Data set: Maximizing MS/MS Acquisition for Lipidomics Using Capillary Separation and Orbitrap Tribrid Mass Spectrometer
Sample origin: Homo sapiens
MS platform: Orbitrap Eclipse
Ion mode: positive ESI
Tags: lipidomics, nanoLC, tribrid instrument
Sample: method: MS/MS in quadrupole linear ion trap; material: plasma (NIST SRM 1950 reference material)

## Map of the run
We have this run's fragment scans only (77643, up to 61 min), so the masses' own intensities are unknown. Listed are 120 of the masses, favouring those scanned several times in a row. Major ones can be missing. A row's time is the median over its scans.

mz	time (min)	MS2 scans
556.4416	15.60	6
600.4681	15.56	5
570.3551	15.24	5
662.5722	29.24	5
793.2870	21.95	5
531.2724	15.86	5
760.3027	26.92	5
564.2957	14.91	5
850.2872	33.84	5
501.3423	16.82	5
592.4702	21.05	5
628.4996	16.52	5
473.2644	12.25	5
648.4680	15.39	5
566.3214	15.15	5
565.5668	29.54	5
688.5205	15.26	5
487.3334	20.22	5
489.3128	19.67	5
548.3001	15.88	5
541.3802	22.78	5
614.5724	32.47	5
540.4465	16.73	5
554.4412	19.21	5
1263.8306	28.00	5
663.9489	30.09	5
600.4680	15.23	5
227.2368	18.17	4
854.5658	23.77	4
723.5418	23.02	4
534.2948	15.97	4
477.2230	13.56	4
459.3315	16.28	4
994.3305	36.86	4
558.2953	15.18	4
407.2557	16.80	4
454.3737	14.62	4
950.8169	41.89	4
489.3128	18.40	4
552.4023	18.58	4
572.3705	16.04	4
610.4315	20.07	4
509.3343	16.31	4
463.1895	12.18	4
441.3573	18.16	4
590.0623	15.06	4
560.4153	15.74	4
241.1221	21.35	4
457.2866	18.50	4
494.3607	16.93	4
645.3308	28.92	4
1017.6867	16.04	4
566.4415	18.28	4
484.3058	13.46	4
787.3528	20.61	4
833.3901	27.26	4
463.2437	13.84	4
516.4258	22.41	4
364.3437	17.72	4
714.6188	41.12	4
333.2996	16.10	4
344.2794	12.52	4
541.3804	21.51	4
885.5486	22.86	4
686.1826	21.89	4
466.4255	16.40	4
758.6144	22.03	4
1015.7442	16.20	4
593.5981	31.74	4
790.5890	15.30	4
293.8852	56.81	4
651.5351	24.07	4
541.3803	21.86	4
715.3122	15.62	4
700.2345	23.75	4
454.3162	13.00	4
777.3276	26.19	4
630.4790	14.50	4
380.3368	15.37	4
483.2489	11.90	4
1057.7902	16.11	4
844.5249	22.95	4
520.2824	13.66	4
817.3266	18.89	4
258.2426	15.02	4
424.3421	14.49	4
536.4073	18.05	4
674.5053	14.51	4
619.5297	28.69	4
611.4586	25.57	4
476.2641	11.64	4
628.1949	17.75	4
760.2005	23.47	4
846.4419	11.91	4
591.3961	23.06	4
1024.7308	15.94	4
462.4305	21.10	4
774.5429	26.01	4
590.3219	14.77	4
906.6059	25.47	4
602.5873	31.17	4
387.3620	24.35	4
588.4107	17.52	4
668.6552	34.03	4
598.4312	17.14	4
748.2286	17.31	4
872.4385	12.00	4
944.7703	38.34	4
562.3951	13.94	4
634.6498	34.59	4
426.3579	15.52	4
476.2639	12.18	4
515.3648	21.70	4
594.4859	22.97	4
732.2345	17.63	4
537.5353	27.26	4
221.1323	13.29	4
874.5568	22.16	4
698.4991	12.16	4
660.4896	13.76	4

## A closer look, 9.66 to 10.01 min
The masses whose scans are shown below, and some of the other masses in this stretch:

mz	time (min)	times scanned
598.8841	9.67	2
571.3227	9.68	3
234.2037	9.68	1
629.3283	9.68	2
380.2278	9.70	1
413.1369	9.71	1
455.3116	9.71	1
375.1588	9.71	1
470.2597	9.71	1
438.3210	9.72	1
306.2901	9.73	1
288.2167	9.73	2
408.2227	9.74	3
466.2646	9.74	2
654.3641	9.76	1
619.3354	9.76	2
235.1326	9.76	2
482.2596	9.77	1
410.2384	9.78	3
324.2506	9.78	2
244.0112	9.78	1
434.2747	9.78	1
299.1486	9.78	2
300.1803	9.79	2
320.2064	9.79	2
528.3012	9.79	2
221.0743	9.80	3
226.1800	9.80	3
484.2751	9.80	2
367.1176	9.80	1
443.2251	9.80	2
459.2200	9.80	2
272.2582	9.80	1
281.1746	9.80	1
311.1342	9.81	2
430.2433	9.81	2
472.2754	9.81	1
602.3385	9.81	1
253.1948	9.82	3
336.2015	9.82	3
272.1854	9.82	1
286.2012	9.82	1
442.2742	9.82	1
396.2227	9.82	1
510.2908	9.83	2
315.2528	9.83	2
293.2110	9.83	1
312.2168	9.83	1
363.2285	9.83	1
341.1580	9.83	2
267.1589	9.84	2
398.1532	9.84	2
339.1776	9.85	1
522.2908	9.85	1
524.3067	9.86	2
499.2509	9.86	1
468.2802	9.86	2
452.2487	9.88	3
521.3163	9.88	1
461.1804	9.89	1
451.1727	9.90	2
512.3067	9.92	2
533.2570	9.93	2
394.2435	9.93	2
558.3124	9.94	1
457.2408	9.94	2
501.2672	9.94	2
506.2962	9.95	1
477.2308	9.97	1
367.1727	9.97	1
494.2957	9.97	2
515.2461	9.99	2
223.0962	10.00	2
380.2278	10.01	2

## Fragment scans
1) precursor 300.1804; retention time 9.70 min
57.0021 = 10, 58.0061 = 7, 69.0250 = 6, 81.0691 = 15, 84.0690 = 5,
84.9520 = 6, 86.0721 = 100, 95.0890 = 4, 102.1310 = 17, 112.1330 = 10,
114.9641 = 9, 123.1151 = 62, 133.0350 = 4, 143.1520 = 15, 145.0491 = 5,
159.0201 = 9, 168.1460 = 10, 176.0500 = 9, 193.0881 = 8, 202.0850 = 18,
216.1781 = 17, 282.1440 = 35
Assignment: Ion formula probably C15H26NO5+.

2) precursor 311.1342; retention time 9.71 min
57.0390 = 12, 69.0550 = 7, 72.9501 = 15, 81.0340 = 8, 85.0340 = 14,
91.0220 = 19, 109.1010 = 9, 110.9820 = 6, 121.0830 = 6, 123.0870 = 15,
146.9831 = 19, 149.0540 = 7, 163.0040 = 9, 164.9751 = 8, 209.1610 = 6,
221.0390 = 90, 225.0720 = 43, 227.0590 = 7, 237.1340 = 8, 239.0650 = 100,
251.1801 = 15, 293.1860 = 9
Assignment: Reads as siloxane background ion. A better scan would help confirm this.

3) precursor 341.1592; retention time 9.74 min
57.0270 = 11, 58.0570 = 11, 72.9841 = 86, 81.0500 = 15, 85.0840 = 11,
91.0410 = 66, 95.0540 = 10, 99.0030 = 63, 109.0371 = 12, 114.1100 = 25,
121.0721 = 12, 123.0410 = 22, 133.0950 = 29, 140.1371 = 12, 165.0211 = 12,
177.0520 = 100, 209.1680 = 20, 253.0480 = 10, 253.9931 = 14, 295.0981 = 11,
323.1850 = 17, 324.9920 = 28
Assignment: No confident match or formula.

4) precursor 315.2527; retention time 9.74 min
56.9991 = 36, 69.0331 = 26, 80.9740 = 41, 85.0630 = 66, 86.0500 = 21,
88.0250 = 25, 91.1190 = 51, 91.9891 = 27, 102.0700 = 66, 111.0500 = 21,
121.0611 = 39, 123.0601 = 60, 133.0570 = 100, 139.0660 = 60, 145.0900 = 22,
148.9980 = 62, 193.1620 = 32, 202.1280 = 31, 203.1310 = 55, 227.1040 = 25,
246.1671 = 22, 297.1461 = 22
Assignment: Ion formula probably C18H35O4+. Much of the strong signal is not assigned to this ion.

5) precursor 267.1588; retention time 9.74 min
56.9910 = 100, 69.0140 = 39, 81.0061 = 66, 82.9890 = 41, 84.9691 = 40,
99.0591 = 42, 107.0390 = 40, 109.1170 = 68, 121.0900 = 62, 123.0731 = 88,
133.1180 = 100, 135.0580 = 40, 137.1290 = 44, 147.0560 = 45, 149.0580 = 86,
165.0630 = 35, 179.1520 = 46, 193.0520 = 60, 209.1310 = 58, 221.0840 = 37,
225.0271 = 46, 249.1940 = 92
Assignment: No confident match or formula.

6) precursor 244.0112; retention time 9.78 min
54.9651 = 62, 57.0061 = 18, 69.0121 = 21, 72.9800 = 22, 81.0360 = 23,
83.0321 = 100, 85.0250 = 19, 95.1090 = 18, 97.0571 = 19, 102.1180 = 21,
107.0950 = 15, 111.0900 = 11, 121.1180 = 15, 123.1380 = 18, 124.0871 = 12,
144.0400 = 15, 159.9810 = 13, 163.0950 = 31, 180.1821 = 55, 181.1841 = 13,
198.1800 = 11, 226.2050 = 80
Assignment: No confident match or formula.

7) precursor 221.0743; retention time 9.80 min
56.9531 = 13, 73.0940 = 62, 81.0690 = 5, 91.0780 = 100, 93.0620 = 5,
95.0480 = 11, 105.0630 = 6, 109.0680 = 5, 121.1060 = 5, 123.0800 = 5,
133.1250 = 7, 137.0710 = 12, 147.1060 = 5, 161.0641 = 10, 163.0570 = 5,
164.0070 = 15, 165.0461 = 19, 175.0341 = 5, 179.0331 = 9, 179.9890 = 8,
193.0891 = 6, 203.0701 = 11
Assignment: Reads as metal adduct ion. A better scan would help confirm this.

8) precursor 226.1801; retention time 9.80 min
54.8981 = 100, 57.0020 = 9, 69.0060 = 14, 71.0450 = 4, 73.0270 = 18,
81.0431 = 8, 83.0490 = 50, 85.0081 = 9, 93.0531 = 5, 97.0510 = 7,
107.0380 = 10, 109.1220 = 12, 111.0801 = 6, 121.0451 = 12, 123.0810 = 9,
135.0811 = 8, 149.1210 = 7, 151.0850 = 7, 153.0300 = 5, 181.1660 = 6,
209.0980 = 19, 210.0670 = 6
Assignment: Ion formula probably C13H24NO2+. Much of the strong signal is not assigned to this ion.

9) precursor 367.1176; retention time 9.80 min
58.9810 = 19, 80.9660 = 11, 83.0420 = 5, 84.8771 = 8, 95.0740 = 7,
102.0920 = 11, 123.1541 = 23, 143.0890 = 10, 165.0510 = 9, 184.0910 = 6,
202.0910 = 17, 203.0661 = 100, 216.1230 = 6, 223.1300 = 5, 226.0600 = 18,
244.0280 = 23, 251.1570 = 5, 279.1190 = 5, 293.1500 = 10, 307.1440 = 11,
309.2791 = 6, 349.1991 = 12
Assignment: Ion formula probably C21H19O6+. Much of the strong signal is not assigned to this ion.

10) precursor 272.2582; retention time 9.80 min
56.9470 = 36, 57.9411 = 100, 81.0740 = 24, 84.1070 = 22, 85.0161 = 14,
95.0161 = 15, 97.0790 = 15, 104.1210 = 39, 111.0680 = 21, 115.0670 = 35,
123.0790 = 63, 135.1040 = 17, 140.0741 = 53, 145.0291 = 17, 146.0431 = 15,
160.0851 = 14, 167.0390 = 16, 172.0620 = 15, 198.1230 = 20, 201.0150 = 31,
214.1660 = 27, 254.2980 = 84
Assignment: Ion formula probably C16H34NO2+. Much of the strong signal is not assigned to this ion.

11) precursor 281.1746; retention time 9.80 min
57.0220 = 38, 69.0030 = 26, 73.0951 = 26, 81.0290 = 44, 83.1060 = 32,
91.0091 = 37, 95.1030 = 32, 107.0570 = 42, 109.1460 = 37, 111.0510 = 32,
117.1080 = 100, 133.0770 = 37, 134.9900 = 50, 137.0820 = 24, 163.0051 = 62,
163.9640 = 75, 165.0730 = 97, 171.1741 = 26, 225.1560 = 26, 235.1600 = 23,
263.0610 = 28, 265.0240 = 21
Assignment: Not annotated.

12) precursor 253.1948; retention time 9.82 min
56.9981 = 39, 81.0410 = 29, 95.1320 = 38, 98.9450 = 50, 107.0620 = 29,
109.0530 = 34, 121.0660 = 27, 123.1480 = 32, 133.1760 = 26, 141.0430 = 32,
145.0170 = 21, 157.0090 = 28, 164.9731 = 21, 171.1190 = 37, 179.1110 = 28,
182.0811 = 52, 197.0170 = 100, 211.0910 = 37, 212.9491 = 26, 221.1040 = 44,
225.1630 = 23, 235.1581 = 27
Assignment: Losses from the precursor: C2H4 to 225.1630.

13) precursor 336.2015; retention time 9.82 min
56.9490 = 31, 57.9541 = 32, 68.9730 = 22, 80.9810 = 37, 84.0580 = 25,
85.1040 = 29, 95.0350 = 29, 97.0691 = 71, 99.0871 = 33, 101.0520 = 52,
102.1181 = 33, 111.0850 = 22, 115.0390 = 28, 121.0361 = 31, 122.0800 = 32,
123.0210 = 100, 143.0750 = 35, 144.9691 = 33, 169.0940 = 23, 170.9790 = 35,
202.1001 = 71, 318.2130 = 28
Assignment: Unknown.

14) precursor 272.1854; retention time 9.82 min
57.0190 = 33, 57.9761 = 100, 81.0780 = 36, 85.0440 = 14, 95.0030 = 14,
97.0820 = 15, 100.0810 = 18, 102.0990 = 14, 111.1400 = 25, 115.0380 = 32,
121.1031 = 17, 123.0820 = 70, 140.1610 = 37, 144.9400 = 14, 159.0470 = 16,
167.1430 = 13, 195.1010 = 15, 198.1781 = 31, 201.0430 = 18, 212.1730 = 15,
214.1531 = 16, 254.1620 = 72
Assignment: No confident match or formula.

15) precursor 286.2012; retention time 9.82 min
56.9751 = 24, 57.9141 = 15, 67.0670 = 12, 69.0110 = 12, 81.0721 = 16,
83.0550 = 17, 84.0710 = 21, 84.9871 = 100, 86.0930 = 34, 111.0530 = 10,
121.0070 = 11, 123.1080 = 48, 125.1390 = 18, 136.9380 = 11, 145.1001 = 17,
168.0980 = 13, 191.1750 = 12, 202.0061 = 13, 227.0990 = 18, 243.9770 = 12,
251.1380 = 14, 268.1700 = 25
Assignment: Ion formula C15H28NO4+; adduct and structure open. A better scan would help confirm this. Much of the strong signal is not assigned to this ion.

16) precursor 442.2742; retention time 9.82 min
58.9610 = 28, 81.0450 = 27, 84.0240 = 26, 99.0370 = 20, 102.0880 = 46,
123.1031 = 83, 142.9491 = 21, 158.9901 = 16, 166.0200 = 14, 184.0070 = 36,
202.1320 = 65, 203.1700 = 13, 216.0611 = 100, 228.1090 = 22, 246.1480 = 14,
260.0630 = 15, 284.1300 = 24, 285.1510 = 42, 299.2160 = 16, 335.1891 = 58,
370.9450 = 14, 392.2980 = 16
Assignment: Not annotated.

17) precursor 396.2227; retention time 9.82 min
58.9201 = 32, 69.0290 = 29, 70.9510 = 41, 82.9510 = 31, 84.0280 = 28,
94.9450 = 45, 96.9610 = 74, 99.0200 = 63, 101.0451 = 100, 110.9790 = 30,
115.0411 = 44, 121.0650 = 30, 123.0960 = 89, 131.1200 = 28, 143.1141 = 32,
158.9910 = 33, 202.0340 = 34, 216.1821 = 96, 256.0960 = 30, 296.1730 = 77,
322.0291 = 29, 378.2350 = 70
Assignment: No confident match or formula.

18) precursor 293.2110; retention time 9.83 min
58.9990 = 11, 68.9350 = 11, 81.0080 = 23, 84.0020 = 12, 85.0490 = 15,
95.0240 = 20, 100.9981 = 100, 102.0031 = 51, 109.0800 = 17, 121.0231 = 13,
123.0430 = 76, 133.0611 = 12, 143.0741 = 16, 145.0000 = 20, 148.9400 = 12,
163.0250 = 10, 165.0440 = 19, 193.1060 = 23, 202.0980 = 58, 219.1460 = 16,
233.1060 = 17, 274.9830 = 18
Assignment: Ion formula probably C18H29O3+. Much of the strong signal is not assigned to this ion.

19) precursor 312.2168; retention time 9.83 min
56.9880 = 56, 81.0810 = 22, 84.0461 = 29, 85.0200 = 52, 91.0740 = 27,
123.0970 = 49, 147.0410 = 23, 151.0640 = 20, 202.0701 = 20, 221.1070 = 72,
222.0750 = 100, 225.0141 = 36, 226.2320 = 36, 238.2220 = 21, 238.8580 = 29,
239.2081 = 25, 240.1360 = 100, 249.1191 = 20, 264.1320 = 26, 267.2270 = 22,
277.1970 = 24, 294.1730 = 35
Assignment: Ion formula probably C17H30NO4+. Much of the strong signal is not assigned to this ion.

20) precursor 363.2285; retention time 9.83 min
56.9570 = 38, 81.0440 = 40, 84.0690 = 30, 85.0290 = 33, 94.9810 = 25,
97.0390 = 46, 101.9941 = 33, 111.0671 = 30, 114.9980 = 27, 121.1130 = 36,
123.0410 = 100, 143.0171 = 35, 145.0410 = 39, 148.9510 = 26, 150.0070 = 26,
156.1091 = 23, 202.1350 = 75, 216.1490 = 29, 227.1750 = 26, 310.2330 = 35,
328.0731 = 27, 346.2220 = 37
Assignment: Unknown.

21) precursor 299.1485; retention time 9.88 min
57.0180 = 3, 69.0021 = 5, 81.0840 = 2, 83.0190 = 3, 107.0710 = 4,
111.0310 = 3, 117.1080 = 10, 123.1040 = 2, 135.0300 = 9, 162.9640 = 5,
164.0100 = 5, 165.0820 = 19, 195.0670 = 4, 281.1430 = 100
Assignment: Ion formula probably C15H23O6+. Another ion of the same compound would help confirm this. Much of the strong signal is not assigned to this ion.

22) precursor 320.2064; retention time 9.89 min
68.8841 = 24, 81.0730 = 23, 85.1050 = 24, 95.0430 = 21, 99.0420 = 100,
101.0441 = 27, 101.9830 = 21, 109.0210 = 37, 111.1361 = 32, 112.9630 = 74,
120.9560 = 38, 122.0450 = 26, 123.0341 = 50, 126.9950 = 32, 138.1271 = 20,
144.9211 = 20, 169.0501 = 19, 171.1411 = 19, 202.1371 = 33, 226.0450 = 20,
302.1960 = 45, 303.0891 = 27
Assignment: Ion formula probably C15H30NO6+. Another ion of the same compound would help confirm this. Much of the strong signal is not assigned to this ion.

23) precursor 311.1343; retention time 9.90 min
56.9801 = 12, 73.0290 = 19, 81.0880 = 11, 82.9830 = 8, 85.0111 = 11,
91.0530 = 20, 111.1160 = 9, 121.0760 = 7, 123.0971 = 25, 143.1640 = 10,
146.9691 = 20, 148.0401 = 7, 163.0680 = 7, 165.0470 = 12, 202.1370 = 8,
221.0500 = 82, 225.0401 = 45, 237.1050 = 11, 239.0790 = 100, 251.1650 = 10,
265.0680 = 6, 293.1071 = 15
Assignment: Reads as siloxane background ion. A better scan would help confirm this.

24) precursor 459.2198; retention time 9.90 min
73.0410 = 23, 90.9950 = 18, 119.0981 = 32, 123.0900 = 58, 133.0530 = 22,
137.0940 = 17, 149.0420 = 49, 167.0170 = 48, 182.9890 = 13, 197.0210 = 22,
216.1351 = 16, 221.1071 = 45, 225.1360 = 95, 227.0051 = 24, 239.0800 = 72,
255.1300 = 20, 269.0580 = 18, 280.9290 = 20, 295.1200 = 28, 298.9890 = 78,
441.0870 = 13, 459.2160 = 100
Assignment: Reads as siloxane background ion. A better scan would help confirm this.

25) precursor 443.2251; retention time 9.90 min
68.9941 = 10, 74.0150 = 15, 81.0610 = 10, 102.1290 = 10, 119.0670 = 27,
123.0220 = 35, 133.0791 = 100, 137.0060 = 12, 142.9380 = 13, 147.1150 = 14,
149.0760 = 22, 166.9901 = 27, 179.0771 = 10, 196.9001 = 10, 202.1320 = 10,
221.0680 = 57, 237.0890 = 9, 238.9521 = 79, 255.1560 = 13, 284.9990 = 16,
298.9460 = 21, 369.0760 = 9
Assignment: Reads as siloxane background ion. A better scan would help confirm this.

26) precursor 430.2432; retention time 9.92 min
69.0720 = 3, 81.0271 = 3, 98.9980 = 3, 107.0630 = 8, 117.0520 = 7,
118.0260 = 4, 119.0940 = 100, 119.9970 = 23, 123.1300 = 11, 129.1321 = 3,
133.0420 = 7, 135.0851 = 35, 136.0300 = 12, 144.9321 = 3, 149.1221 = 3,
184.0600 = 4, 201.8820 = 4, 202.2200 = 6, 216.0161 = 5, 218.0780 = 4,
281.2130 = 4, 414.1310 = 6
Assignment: Ion formula probably C21H36NO8+.
Peak assignments:
- 184.0600 C8H10NO4+

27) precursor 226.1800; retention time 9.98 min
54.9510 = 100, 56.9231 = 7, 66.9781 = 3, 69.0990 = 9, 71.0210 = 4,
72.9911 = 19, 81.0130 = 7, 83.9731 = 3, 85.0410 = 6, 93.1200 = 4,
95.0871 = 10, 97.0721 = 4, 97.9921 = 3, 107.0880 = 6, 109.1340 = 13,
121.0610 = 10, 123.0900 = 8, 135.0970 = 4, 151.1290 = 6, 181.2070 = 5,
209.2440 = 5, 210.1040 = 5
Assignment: Ion formula C13H24NO2+; adduct and structure open. A better scan would help confirm this. Much of the strong signal is not assigned to this ion.

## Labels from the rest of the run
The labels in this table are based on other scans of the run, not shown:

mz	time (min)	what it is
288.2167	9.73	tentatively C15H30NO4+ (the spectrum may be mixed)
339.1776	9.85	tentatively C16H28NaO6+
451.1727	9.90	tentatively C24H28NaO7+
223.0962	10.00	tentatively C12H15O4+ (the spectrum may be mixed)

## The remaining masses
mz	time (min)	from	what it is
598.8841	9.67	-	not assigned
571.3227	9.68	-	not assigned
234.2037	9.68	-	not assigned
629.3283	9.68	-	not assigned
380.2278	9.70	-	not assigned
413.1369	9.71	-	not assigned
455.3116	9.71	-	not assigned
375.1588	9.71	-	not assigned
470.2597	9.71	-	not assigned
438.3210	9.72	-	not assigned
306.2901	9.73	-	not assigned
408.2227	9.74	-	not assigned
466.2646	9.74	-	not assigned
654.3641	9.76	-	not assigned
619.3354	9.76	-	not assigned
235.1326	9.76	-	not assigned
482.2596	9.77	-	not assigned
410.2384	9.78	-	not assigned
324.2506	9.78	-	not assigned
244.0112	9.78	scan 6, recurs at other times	not assigned (perhaps background, or a peak's tail)
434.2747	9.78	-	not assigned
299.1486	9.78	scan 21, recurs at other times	tentatively C15H23O6+ (the spectrum may be mixed) (perhaps background, or a peak's tail)
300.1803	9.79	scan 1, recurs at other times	tentatively C15H26NO5+ (perhaps background, or a peak's tail)
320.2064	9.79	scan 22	tentatively C15H30NO6+ (the spectrum may be mixed)
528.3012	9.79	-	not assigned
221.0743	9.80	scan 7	probably a metal adduct ion
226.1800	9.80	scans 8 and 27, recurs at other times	tentatively C13H24NO2+ (the spectrum may be mixed) (perhaps background, or a peak's tail)
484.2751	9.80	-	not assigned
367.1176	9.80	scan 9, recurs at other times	tentatively C21H19O6+ (the spectrum may be mixed) (perhaps background, or a peak's tail)
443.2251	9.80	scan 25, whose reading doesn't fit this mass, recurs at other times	not assigned (perhaps background, or a peak's tail)
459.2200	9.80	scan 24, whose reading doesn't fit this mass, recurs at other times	not assigned (perhaps background, or a peak's tail)
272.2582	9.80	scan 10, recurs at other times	tentatively C16H34NO2+ (the spectrum may be mixed) (perhaps background, or a peak's tail)
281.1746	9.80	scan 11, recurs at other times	not assigned (perhaps background, or a peak's tail)
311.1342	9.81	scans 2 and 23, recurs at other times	probably a siloxane background ion (perhaps background, or a peak's tail)
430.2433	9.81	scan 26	tentatively C21H36NO8+
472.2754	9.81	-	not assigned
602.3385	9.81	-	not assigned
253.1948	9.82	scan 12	not assigned
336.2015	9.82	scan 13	not assigned
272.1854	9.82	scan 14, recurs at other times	not assigned (perhaps background, or a peak's tail)
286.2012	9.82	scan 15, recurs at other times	probably C15H28NO4+ (the spectrum may be mixed) (perhaps background, or a peak's tail)
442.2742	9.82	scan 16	not assigned
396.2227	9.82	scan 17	not assigned
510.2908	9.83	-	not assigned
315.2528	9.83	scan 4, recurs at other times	tentatively C18H35O4+ (the spectrum may be mixed) (perhaps background, or a peak's tail)
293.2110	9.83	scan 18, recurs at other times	tentatively C18H29O3+ (the spectrum may be mixed) (perhaps background, or a peak's tail)
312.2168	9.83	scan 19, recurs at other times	tentatively C17H30NO4+ (the spectrum may be mixed) (perhaps background, or a peak's tail)
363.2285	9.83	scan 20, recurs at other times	not assigned (perhaps background, or a peak's tail)
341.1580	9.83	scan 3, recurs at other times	not assigned (perhaps background, or a peak's tail)
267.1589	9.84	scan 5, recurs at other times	not assigned (perhaps background, or a peak's tail)
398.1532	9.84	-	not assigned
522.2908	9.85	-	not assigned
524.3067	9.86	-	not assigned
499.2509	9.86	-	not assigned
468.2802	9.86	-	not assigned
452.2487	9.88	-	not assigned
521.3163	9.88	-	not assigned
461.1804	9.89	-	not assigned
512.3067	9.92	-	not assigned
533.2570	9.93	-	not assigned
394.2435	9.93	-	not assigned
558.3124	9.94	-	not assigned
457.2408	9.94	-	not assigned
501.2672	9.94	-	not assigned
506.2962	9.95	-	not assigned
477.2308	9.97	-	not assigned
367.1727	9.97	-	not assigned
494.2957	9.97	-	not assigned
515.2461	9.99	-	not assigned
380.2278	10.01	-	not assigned